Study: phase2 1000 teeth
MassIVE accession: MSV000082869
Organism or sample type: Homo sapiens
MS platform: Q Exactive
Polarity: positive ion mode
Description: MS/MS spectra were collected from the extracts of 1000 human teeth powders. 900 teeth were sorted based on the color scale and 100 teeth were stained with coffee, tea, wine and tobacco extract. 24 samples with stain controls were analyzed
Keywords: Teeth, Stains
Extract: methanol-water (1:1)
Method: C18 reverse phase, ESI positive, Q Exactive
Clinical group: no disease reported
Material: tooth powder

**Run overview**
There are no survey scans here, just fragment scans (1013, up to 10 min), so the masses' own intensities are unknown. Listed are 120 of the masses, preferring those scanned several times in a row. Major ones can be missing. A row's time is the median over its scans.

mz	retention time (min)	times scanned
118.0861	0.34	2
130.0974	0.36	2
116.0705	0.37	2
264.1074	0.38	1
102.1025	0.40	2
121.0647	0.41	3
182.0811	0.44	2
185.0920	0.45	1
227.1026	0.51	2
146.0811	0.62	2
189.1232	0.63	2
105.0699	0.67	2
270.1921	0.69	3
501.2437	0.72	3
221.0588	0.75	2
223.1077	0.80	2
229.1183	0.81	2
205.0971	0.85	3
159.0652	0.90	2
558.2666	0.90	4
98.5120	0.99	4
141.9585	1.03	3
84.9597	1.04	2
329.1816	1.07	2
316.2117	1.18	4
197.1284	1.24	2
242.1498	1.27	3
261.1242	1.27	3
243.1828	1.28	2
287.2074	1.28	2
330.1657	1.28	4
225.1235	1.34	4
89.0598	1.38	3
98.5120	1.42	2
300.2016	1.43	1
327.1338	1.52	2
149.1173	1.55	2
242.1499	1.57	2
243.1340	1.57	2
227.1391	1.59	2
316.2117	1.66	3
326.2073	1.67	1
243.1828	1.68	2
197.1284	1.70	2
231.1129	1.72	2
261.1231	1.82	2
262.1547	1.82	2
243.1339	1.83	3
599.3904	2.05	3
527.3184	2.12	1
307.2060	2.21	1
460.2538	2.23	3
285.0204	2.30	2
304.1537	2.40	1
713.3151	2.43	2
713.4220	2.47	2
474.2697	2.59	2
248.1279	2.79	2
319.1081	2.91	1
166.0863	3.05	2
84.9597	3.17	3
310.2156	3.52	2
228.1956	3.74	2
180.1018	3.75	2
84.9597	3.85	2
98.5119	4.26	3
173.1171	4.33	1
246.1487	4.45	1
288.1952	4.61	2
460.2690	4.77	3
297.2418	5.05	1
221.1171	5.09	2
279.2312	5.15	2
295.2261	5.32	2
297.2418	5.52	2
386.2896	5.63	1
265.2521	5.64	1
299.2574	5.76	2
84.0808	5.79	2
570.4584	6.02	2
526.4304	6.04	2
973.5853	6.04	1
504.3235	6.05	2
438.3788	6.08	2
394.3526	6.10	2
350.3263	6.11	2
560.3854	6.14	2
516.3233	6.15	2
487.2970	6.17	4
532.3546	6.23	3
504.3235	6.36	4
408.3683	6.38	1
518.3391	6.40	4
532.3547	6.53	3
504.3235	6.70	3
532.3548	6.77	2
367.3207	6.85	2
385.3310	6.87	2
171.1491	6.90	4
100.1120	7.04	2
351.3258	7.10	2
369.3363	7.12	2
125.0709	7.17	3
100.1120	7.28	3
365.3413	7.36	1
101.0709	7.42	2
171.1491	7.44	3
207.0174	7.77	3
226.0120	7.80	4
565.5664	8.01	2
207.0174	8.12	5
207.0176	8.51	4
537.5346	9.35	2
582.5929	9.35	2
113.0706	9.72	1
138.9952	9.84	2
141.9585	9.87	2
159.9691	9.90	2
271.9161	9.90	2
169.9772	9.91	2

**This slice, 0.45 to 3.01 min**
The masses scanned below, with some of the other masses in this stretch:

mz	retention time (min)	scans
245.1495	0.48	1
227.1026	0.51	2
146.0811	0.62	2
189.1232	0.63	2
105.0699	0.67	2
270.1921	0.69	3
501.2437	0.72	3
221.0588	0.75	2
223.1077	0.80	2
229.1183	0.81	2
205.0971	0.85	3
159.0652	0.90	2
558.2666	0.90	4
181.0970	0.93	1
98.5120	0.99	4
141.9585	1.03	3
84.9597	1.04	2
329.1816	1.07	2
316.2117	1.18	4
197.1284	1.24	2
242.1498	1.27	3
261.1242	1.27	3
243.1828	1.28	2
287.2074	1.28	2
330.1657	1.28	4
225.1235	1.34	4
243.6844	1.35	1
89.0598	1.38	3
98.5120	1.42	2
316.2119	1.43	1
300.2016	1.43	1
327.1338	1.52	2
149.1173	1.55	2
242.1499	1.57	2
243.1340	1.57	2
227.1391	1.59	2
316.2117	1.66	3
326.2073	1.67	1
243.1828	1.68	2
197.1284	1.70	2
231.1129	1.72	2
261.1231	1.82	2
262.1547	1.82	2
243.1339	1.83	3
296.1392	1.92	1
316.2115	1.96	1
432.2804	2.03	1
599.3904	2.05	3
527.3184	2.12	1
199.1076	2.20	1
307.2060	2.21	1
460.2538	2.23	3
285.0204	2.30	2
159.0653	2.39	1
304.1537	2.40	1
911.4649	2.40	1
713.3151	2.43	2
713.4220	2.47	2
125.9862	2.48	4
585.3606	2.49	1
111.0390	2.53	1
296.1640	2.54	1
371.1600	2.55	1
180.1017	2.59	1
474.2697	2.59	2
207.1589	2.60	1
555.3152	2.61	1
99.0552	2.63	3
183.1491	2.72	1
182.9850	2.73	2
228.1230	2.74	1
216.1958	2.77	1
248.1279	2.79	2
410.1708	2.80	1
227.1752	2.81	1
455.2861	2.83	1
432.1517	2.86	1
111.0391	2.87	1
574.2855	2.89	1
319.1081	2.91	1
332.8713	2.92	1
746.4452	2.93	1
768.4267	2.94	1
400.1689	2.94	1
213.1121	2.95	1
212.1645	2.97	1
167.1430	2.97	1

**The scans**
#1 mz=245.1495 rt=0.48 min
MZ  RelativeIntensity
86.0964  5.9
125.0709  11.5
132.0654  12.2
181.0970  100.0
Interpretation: Likely formula C11H20N2O4 ([M+H]+, ion C11H21N2O4+). Confidence 0.98. Likely class: Carboxylic acids and derivatives.
Possible structures for C11H20N2O4 [M+H]+ (probability): CC(C)CC(N)C(=O)N1CC(O)CC1C(=O)O 10%; isoleucyl-hydroxyproline, CCC(C)C(N)C(=O)N1CC(O)CC1C(=O)O 7%; not listed 83%
Assigned peaks: 86.0964 C5H12N+; 125.0709 C6H9N2O+; 132.0654 C5H10NO3+; 181.0970 C9H13N2O2+

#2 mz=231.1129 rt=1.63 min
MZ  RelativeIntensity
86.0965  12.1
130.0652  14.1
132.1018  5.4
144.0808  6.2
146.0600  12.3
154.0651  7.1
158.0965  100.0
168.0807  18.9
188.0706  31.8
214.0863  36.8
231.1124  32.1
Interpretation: Neutral formula C13H14N2O2 ([M+H]+); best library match Tetrahydroharman-3-carboxylic acid, SMILES CC1NC(C(=O)O)Cc2c1[nH]c1ccccc21. Compound class: Alkaloids and derivatives > Harmala alkaloids.
Assigned peaks: 130.0652 C9H8N+ indolylmethyl (quinolinium); 144.0808 C10H10N+ (loss of C3H5NO2); 146.0600 C9H8NO+ (loss of C4H7NO); 154.0651 C11H8N+ (loss of C2H7NO2); 158.0965 C11H12N+ (loss of C2H3NO2); 168.0807 C12H10N+ (loss of CH5NO2); 188.0706 C11H10NO2+ (loss of C2H5N); 214.0863 C13H12NO2+ (loss of NH3); 231.1124 C13H15N2O2+ precursor

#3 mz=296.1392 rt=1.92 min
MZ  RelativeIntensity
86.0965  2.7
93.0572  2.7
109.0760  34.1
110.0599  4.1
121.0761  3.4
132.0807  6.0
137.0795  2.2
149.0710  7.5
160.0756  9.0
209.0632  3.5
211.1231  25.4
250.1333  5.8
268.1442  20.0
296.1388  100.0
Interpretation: Likely formula C17H17N3O2 ([M+H]+, ion C17H18N3O2+). Confidence 0.72. Likely class: Carboxylic acids and derivatives.
Possible structures for C17H17N3O2 [M+H]+ (probability): O=C1NCC(=O)N(Cc2ccccn2)C1Cc1ccccc1 (in silico) 11%; not listed 89%
Assigned peaks: 86.0965 C5H12N+; 109.0760 C6H9N2+; 110.0599 C6H8NO+; 121.0761 C7H9N2+; 132.0807 C9H10N+; 149.0710 C8H9N2O+; 160.0756 C10H10NO+; 211.1231 C14H15N2+ (loss of C3H3NO2); 250.1333 C16H16N3+ (loss of CH2O2); 268.1442 C16H18N3O+ (loss of CO); 296.1388 C17H18N3O2+ precursor

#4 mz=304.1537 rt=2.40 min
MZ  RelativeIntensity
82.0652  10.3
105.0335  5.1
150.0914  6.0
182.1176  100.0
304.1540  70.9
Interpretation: [M+H]+ of Cocaine (C17H21NO4); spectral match. COC(=O)C1C(OC(=O)c2ccccc2)CC2CCC1N2C. Belongs to Benzenoids / Benzene and substituted derivatives.
Assigned peaks: 82.0652 C5H8N+; 105.0335 C7H5O+ benzoyl; 150.0914 C9H12NO+; 182.1176 C10H16NO2+ from *C1CC2CCC(C1C(=O)OC)N2C; 304.1540 C17H22NO4+ precursor

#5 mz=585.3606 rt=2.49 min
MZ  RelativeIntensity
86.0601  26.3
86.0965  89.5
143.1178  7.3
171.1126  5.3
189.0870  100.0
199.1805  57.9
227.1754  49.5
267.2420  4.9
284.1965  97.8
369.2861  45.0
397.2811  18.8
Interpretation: Ion formula probably C27H49N6O8+. Confidence 0.62.
Assigned peaks: 86.0601 C4H8NO+; 86.0965 C5H12N+; 143.1178 C7H15N2O+; 171.1126 C8H15N2O2+; 189.0870 C7H13N2O4+; 199.1805 C11H23N2O+; 227.1754 C12H23N2O2+; 284.1965 C14H26N3O3+; 369.2861 C19H37N4O3+

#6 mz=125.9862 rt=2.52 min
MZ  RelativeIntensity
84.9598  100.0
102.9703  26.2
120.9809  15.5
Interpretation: Likely calcium adduct ion: CaC3H4NO2+. Confidence 0.65.

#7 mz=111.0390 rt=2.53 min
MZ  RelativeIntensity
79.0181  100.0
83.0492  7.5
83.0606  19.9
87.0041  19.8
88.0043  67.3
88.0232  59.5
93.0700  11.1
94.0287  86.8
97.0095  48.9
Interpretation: No confident match or formula.

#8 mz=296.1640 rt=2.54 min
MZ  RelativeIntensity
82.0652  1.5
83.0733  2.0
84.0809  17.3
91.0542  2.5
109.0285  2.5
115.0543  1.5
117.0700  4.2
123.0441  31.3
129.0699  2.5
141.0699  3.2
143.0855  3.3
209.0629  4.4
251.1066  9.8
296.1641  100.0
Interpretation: [M+H]+ of C19H21NO2; best candidate, uncertain: 2-hydroxydoxepin, CN(C)CCC=C1c2ccccc2COc2ccc(O)cc21. Confidence 0.67. Likely class: Benzoxepines.
Possible structures for C19H21NO2 [M+H]+ (probability): 2-hydroxydoxepin, CN(C)CCC=C1c2ccccc2COc2ccc(O)cc21 67%; CN(C)CCC=C1c2ccccc2COc2c(O)cccc21 7%; not listed 26%
Assigned peaks: 82.0652 C5H8N+; 84.0809 C5H10N+; 91.0542 C7H7+; 109.0285 C6H5O2+; 115.0543 C9H7+; 117.0700 C9H9+; 123.0441 C7H7O2+; 129.0699 C10H9+; 141.0699 C11H9+; 143.0855 C11H11+; 251.1066 C17H15O2+ (loss of C2H7N); 296.1641 C19H22NO2+ precursor

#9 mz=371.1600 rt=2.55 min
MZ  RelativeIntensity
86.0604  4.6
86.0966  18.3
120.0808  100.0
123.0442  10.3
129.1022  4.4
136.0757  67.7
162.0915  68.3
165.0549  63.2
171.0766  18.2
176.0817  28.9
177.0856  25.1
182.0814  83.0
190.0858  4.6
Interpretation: [M+H]+ of C20H22N2O5; a weak lead is CC(=O)NC(Cc1ccccc1)C(=O)NC(Cc1ccc(O)cc1)C(=O)O or something close to it. Confidence 0.67. Likely class: Carboxylic acids and derivatives.
Assigned peaks: 86.0604 C4H8NO+; 86.0966 C5H12N+; 120.0808 C8H10N+; 123.0442 C7H7O2+; 129.1022 C6H13N2O+; 136.0757 C8H10NO+; 162.0915 C10H12NO+; 165.0549 C9H9O3+; 171.0766 C7H11N2O3+; 182.0814 C9H12NO3+; 190.0858 C11H12NO2+

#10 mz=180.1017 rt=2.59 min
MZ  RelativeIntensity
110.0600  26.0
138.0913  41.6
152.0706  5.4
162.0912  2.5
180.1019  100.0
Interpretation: [M+H]+, C10H13NO2, c1(NC(C)=O)ccc(OCC)cc1, phenacetin [level 2] Ambiguous: propham (CC(C)OC(=O)Nc1ccccc1) fits too. Compound class: Benzene and substituted derivatives.
Assigned peaks: 110.0600 C6H8NO+ (loss of C4H6O); 138.0913 C8H12NO+ (loss of C2H2O); 152.0706 C8H10NO2+ (loss of C2H4); 162.0912 C10H12NO+ (loss of H2O); 180.1019 C10H14NO2+ precursor

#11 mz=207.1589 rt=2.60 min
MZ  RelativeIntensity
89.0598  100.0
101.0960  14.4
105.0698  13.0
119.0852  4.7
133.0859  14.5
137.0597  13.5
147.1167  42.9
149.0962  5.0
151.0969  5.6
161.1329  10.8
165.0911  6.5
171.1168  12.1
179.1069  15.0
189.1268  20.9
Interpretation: [M+H]+ of C10H22O4; probably Triethylene glycol monobutyl ether, CCCCOCCOCCOCCO or a near isomer. Confidence 0.80. Likely class: Organooxygen compounds.
Possible structures for C10H22O4 [M+H]+ (probability): Triethylene glycol monobutyl ether, CCCCOCCOCCOCCO 48%; not listed 52%
Assigned peaks: 89.0598 C4H9O2+; 101.0960 C6H13O+; 105.0698 C8H9+; 119.0852 C9H11+; 133.0859 C6H13O3+ (loss of C4H10O); 151.0969 C6H15O4+ (loss of C4H8)

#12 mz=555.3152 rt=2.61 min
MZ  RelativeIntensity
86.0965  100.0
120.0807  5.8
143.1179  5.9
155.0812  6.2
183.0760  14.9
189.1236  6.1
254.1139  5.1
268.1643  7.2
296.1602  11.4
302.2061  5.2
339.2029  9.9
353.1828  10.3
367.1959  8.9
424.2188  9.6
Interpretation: Likely formula C25H42N6O8 ([M+H]+, ion C25H43N6O8+). Confidence 0.72.
Assigned peaks: 86.0965 C5H12N+; 120.0807 C8H10N+; 143.1179 C7H15N2O+; 155.0812 C7H11N2O2+; 183.0760 C8H11N2O3+; 189.1236 C8H17N2O3+; 254.1139 C11H16N3O4+; 296.1602 C14H22N3O4+; 353.1828 C16H25N4O5+; 367.1959 C17H27N4O5+; 424.2188 C19H30N5O6+

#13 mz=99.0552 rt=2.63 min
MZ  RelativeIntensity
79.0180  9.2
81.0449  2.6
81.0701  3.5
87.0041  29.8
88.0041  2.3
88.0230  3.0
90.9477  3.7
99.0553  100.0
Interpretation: Composition C4H7N2O+; not identified further. This scan alone may not settle the call.

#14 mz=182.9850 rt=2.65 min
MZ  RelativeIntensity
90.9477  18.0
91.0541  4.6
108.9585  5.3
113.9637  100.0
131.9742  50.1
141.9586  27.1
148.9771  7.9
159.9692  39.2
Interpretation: Likely inorganic or metal-containing ion. Confidence 0.80.

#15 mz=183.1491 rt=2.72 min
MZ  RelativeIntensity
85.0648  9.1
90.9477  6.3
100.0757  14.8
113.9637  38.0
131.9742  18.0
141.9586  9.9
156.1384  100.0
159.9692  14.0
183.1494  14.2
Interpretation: Likely formula C10H18N2O ([M+H]+, ion C10H19N2O+). This scan alone may not settle the call. Confidence 0.89.
Assigned peaks: 85.0648 C5H9O+ (loss of C5H10N2); 100.0757 C5H10NO+ (loss of C5H9N); 156.1384 C9H18NO+ (loss of HCN); 183.1494 C10H19N2O+ precursor

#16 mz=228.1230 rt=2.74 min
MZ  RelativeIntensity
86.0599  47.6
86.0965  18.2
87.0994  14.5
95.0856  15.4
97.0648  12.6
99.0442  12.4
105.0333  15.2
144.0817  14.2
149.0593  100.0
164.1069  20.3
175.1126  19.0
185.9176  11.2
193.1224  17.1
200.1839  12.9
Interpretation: Ion formula probably C11H18NO4+. Confidence 0.74.
Possible structures for C11H14O4 [M+NH4]+ (probability): 2-(2-Hydroxyethoxy)ethyl benzoate, O=C(OCCOCCO)c1ccccc1 29%; not listed 71%
Assigned peaks: 86.0599 C4H8NO+; 86.0965 C5H12N+; 95.0856 C7H11+; 97.0648 C6H9O+; 99.0442 C5H7O2+; 105.0333 C7H5O+; 144.0817 C10H10N+; 149.0593 C9H9O2+; 164.1069 C10H14NO+ (loss of CH2O2 + H2O)

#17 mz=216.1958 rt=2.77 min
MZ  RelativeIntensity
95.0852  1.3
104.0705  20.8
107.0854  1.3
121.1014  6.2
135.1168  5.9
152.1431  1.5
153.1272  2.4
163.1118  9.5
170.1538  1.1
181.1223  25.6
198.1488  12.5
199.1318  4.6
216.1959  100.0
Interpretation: Composition C12H26NO2+; not identified further.

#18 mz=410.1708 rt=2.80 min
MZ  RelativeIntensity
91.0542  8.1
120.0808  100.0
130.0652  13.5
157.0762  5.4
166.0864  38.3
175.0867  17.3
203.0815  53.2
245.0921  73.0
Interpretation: Likely formula C22H23N3O5 ([M+H]+, ion C22H24N3O5+). Confidence 0.81. Likely class: Carboxylic acids and derivatives.
Possible structures for C22H23N3O5 [M+H]+ (probability): O=C(CC1NC(=O)C(Cc2ccccc2)NC1=O)NC(Cc1ccccc1)C(=O)O (in silico) 17%; not listed 83%
Assigned peaks: 91.0542 C7H7+; 120.0808 C8H10N+; 130.0652 C9H8N+; 157.0762 C10H9N2+; 166.0864 C9H12NO2+; 175.0867 C10H11N2O+; 203.0815 C11H11N2O2+; 245.0921 C13H13N2O3+

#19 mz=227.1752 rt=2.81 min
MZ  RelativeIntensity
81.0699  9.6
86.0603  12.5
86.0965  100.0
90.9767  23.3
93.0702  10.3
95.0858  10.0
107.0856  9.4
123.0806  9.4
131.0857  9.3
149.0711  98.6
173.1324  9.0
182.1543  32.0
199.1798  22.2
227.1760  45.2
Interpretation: Likely formula C12H22N2O2 ([M+H]+, ion C12H23N2O2+). Confidence 0.83. Likely class: Carboxylic acids and derivatives.
Possible structures for C12H22N2O2 [M+H]+ (probability): Cyclo(L-leucyl-leucyl), CC(C)CC1NC(=O)C(CC(C)C)NC1=O 41%; Cyclo-(Leu-Ile), CCC(C)C1N=C(O)C(CC(C)C)N=C1O 7%; cyclo(L-isoleucyl-isoleucyl), CCC(C)C1NC(=O)C(C(C)CC)NC1=O 6%; not listed 46%
Assigned peaks: 81.0699 C6H9+; 86.0603 C4H8NO+; 86.0965 C5H12N+; 93.0702 C7H9+; 95.0858 C7H11+; 107.0856 C8H11+; 123.0806 C8H11O+; 131.0857 C10H11+; 182.1543 C11H20NO+ (loss of CH3NO); 199.1798 C11H23N2O+ (loss of CO); 227.1760 C12H23N2O2+ precursor

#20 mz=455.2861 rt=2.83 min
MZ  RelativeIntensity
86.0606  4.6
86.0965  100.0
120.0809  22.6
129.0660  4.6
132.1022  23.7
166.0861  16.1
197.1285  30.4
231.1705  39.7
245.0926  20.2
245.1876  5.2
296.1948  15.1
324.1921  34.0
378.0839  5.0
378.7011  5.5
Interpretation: Likely formula C22H38N4O6 ([M+H]+, ion C22H39N4O6+). Confidence 0.74.
Assigned peaks: 86.0606 C4H8NO+; 86.0965 C5H12N+; 120.0809 C8H10N+; 129.0660 C5H9N2O2+; 132.1022 C6H14NO2+; 166.0861 C9H12NO2+; 197.1285 C10H17N2O2+; 231.1705 C11H23N2O3+; 245.0926 C13H13N2O3+; 324.1921 C16H26N3O4+

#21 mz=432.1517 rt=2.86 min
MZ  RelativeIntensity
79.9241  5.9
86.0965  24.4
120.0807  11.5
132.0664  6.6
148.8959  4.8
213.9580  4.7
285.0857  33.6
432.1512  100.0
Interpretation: Elutes with scan 18, and the two masses fit one molecule, C22H23N3O5, as [M+H]+ there and [M+Na]+ here. The ion is then C22H23N3NaO5+.
Assigned peaks: 86.0965 C5H12N+; 120.0807 C8H10N+; 132.0664 C5H10NO3+; 432.1512 C22H23N3NaO5+ precursor

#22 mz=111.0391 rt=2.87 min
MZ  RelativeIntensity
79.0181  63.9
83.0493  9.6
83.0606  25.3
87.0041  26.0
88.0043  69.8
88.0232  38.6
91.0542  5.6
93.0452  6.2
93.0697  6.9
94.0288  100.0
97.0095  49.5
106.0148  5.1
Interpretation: Unassigned.

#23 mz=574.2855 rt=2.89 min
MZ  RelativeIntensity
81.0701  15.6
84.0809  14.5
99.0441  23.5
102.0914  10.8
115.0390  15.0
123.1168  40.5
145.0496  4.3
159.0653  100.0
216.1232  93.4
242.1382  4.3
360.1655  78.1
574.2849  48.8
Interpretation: Ion formula probably C27H44NO12+. Confidence 0.78.
Assigned peaks: 81.0701 C6H9+; 84.0809 C5H10N+; 99.0441 C5H7O2+; 102.0914 C5H12NO+; 115.0390 C5H7O3+; 123.1168 C9H15+; 145.0496 C6H9O4+; 159.0653 C7H11O4+; 216.1232 C10H18NO4+; 242.1382 C12H20NO4+; 360.1655 C16H26NO8+; 574.2849 C27H44NO12+ precursor

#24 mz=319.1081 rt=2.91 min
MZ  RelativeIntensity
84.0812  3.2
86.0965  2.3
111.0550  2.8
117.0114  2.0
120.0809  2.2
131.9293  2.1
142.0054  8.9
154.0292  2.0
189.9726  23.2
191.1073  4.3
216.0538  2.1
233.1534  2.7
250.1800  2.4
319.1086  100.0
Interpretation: Low-mass fragments fit 120.0809 C8H10N+, 111.0550 C5H7N2O+, 86.0965 C5H12N+, 84.0812 C5H10N+.

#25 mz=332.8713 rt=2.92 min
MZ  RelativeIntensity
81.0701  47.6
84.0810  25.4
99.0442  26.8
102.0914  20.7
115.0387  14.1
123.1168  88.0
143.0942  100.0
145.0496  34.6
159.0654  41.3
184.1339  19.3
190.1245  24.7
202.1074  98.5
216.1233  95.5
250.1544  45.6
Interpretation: Low-mass fragments fit 123.1168 C9H15+, 115.0387 C5H7O3+, 102.0914 C5H12NO+, 99.0442 C5H7O2+, 84.0810 C5H10N+, 81.0701 C6H9+. Commonly read as 84.0810 (lysine or pipecolate immonium), though other structures fit.

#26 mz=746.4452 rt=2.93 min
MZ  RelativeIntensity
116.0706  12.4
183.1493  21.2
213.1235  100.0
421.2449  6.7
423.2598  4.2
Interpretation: Ion formula probably C37H60N7O9+. Confidence 0.57.
Assigned peaks: 116.0706 C5H10NO2+; 183.1493 C10H19N2O+; 213.1235 C10H17N2O3+

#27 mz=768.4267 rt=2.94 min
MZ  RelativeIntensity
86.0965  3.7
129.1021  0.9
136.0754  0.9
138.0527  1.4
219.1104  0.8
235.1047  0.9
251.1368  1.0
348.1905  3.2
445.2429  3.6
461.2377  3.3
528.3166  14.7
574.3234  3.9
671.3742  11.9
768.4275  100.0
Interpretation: Low-mass fragments fit 86.0965 C5H12N+. Commonly read as 86.0965 (leucine or isoleucine immonium), though other structures fit.

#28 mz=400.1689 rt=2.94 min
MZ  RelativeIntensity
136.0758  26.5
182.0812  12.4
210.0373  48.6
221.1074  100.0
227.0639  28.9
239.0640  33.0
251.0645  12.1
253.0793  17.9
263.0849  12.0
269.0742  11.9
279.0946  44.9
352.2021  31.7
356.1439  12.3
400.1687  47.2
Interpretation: Likely formula C21H25N3O3S ([M+H]+, ion C21H26N3O3S+). Confidence 0.92. Likely class: Benzothiazepines.
Possible structures for C21H25N3O3S [M+H]+ (probability): [O-][N+]1(CCOCCO)CCN(C2=Nc3ccccc3Sc3ccccc32)CC1 44%; Quetiapine Sulfoxide, [O-][S+]1c2ccccc2N=C(N2CCN(CCOCCO)CC2)c2ccccc21 37%; not listed 19%
Assigned peaks: 136.0758 C8H10NO+; 182.0812 C9H12NO3+; 210.0373 C13H8NS+; 221.1074 C15H13N2+; 227.0639 C13H11N2S+; 239.0640 C14H11N2S+; 251.0645 C15H11N2S+; 253.0793 C15H13N2S+; 263.0849 C13H15N2O2S+; 269.0742 C15H13N2OS+; 279.0946 C17H15N2S+; 352.2021 C21H26N3O2+ (loss of OS); 400.1687 C21H26N3O3S+ precursor

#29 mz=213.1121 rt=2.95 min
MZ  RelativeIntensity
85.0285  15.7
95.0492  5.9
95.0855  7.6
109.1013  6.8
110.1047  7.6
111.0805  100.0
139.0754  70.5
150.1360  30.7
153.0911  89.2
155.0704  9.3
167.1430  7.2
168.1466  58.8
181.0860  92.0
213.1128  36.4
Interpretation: Likely formula C11H16O4 ([M+H]+, ion C11H17O4+). Confidence 0.83.
Assigned peaks: 85.0285 C4H5O2+; 95.0492 C6H7O+; 95.0855 C7H11+; 109.1013 C8H13+; 111.0805 C7H11O+; 139.0754 C8H11O2+ (loss of C3H6O2); 153.0911 C9H13O2+ (loss of C2H4O2); 155.0704 C8H11O3+ (loss of C3H6O); 181.0860 C10H13O3+ (loss of CH4O); 213.1128 C11H17O4+ precursor

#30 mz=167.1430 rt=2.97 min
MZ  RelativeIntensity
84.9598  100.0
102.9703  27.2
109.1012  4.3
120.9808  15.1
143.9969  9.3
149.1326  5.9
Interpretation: Composition C11H19O+; not identified further. This scan alone may not settle the call. Some main peaks are unassigned, so the spectrum may be mixed.

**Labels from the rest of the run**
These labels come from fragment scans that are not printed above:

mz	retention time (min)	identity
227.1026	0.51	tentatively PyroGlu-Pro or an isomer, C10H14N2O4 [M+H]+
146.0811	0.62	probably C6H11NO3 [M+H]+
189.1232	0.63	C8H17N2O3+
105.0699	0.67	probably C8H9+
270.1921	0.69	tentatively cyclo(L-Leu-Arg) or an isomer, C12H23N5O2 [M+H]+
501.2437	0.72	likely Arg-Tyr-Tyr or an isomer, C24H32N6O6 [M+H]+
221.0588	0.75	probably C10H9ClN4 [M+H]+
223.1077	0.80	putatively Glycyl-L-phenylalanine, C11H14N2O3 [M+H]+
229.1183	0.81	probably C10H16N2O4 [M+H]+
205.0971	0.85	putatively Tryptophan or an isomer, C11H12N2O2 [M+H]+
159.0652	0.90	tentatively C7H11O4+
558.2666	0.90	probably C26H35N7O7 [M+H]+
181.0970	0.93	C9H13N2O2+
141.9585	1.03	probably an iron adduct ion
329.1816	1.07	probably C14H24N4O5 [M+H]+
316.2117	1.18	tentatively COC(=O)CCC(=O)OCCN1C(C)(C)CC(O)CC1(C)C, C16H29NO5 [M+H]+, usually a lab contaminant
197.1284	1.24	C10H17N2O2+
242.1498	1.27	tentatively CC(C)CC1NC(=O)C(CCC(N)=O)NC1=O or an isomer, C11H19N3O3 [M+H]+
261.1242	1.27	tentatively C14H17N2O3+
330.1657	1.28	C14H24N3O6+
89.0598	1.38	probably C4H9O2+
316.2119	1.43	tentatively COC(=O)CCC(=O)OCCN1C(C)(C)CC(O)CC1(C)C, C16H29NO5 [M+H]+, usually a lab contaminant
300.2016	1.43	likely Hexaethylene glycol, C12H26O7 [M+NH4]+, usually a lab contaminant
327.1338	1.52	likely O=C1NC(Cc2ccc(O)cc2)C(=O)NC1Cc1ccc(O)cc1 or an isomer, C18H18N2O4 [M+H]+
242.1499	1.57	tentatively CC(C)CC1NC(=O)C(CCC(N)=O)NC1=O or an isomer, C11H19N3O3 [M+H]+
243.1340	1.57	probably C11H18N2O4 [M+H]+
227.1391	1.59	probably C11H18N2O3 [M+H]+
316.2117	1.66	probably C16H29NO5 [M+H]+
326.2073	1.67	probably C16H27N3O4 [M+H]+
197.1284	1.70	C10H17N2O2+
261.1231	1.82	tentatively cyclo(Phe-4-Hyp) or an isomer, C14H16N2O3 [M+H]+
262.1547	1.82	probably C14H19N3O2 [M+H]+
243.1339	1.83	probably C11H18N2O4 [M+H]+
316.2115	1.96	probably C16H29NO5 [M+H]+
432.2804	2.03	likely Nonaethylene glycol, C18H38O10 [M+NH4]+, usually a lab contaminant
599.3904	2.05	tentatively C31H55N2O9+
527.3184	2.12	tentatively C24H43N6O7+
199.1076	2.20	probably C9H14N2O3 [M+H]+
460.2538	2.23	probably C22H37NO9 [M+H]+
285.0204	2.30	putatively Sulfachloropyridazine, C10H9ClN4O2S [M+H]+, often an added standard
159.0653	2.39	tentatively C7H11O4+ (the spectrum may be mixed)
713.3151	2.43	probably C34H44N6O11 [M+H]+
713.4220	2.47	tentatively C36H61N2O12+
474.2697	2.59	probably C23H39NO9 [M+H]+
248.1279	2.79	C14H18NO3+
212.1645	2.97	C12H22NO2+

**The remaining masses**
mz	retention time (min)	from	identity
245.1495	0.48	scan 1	probably C11H20N2O4 [M+H]+
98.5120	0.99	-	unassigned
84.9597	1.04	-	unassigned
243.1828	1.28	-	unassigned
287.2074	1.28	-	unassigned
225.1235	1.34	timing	probably [M+H-NH3]+ of the molecule that gives 242.1498 (tentatively CC(C)CC1NC(=O)C(CCC(N)=O)NC1=O or an isomer)
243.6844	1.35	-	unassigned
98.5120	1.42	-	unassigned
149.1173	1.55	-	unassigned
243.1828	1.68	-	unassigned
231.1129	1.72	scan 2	putatively Tetrahydroharman-3-carboxylic acid, C13H14N2O2 [M+H]+
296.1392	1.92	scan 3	probably C17H17N3O2 [M+H]+
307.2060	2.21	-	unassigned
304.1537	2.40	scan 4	putatively Cocaine, C17H21NO4 [M+H]+
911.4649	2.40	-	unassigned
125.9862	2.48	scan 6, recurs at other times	probably a calcium adduct ion (perhaps background, or a peak's tail)
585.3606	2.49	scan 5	tentatively C27H49N6O8+
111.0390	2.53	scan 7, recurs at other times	unassigned (perhaps background, or a peak's tail)
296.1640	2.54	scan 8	tentatively 2-hydroxydoxepin, C19H21NO2 [M+H]+
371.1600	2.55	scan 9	tentatively CC(=O)NC(Cc1ccccc1)C(=O)NC(Cc1ccc(O)cc1)C(=O)O or an isomer, C20H22N2O5 [M+H]+
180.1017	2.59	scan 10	putatively phenacetin or an isomer, C10H13NO2 [M+H]+
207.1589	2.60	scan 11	likely Triethylene glycol monobutyl ether or an isomer, C10H22O4 [M+H]+, usually a lab contaminant
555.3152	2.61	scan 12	probably C25H42N6O8 [M+H]+
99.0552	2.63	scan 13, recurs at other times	probably C4H7N2O+ (perhaps background, or a peak's tail)
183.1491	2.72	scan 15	probably C10H18N2O [M+H]+
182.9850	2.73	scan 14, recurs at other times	probably an inorganic or metal-containing ion (perhaps background, or a peak's tail)
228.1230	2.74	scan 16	tentatively C11H18NO4+
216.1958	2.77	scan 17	probably C12H26NO2+
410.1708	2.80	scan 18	probably C22H23N3O5 [M+H]+
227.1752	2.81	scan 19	probably C12H22N2O2 [M+H]+
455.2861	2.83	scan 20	probably C22H38N4O6 [M+H]+
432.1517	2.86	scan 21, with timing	probably [M+Na]+ of the molecule that gives 410.1708 (C22H23N3O5)
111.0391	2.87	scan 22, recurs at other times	unassigned (perhaps background, or a peak's tail)
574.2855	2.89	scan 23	tentatively C27H44NO12+
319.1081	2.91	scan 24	unassigned
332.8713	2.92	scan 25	unassigned
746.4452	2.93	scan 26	tentatively C37H60N7O9+
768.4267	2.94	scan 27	unassigned
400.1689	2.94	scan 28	probably C21H25N3O3S [M+H]+
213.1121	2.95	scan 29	probably C11H16O4 [M+H]+
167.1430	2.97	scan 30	probably C11H19O+ (the spectrum may be mixed)

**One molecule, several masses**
- At 1.27 min, 2 masses probably come from one molecule, tentatively CC(C)CC1NC(=O)C(CCC(N)=O)NC1=O or an isomer (C11H19N3O3): 242.1498 [M+H]+ and 225.1235 [M+H-NH3]+.
- At 2.80 min, 2 masses probably come from one molecule, C22H23N3O5: 410.1708 [M+H]+ and 432.1517 [M+Na]+.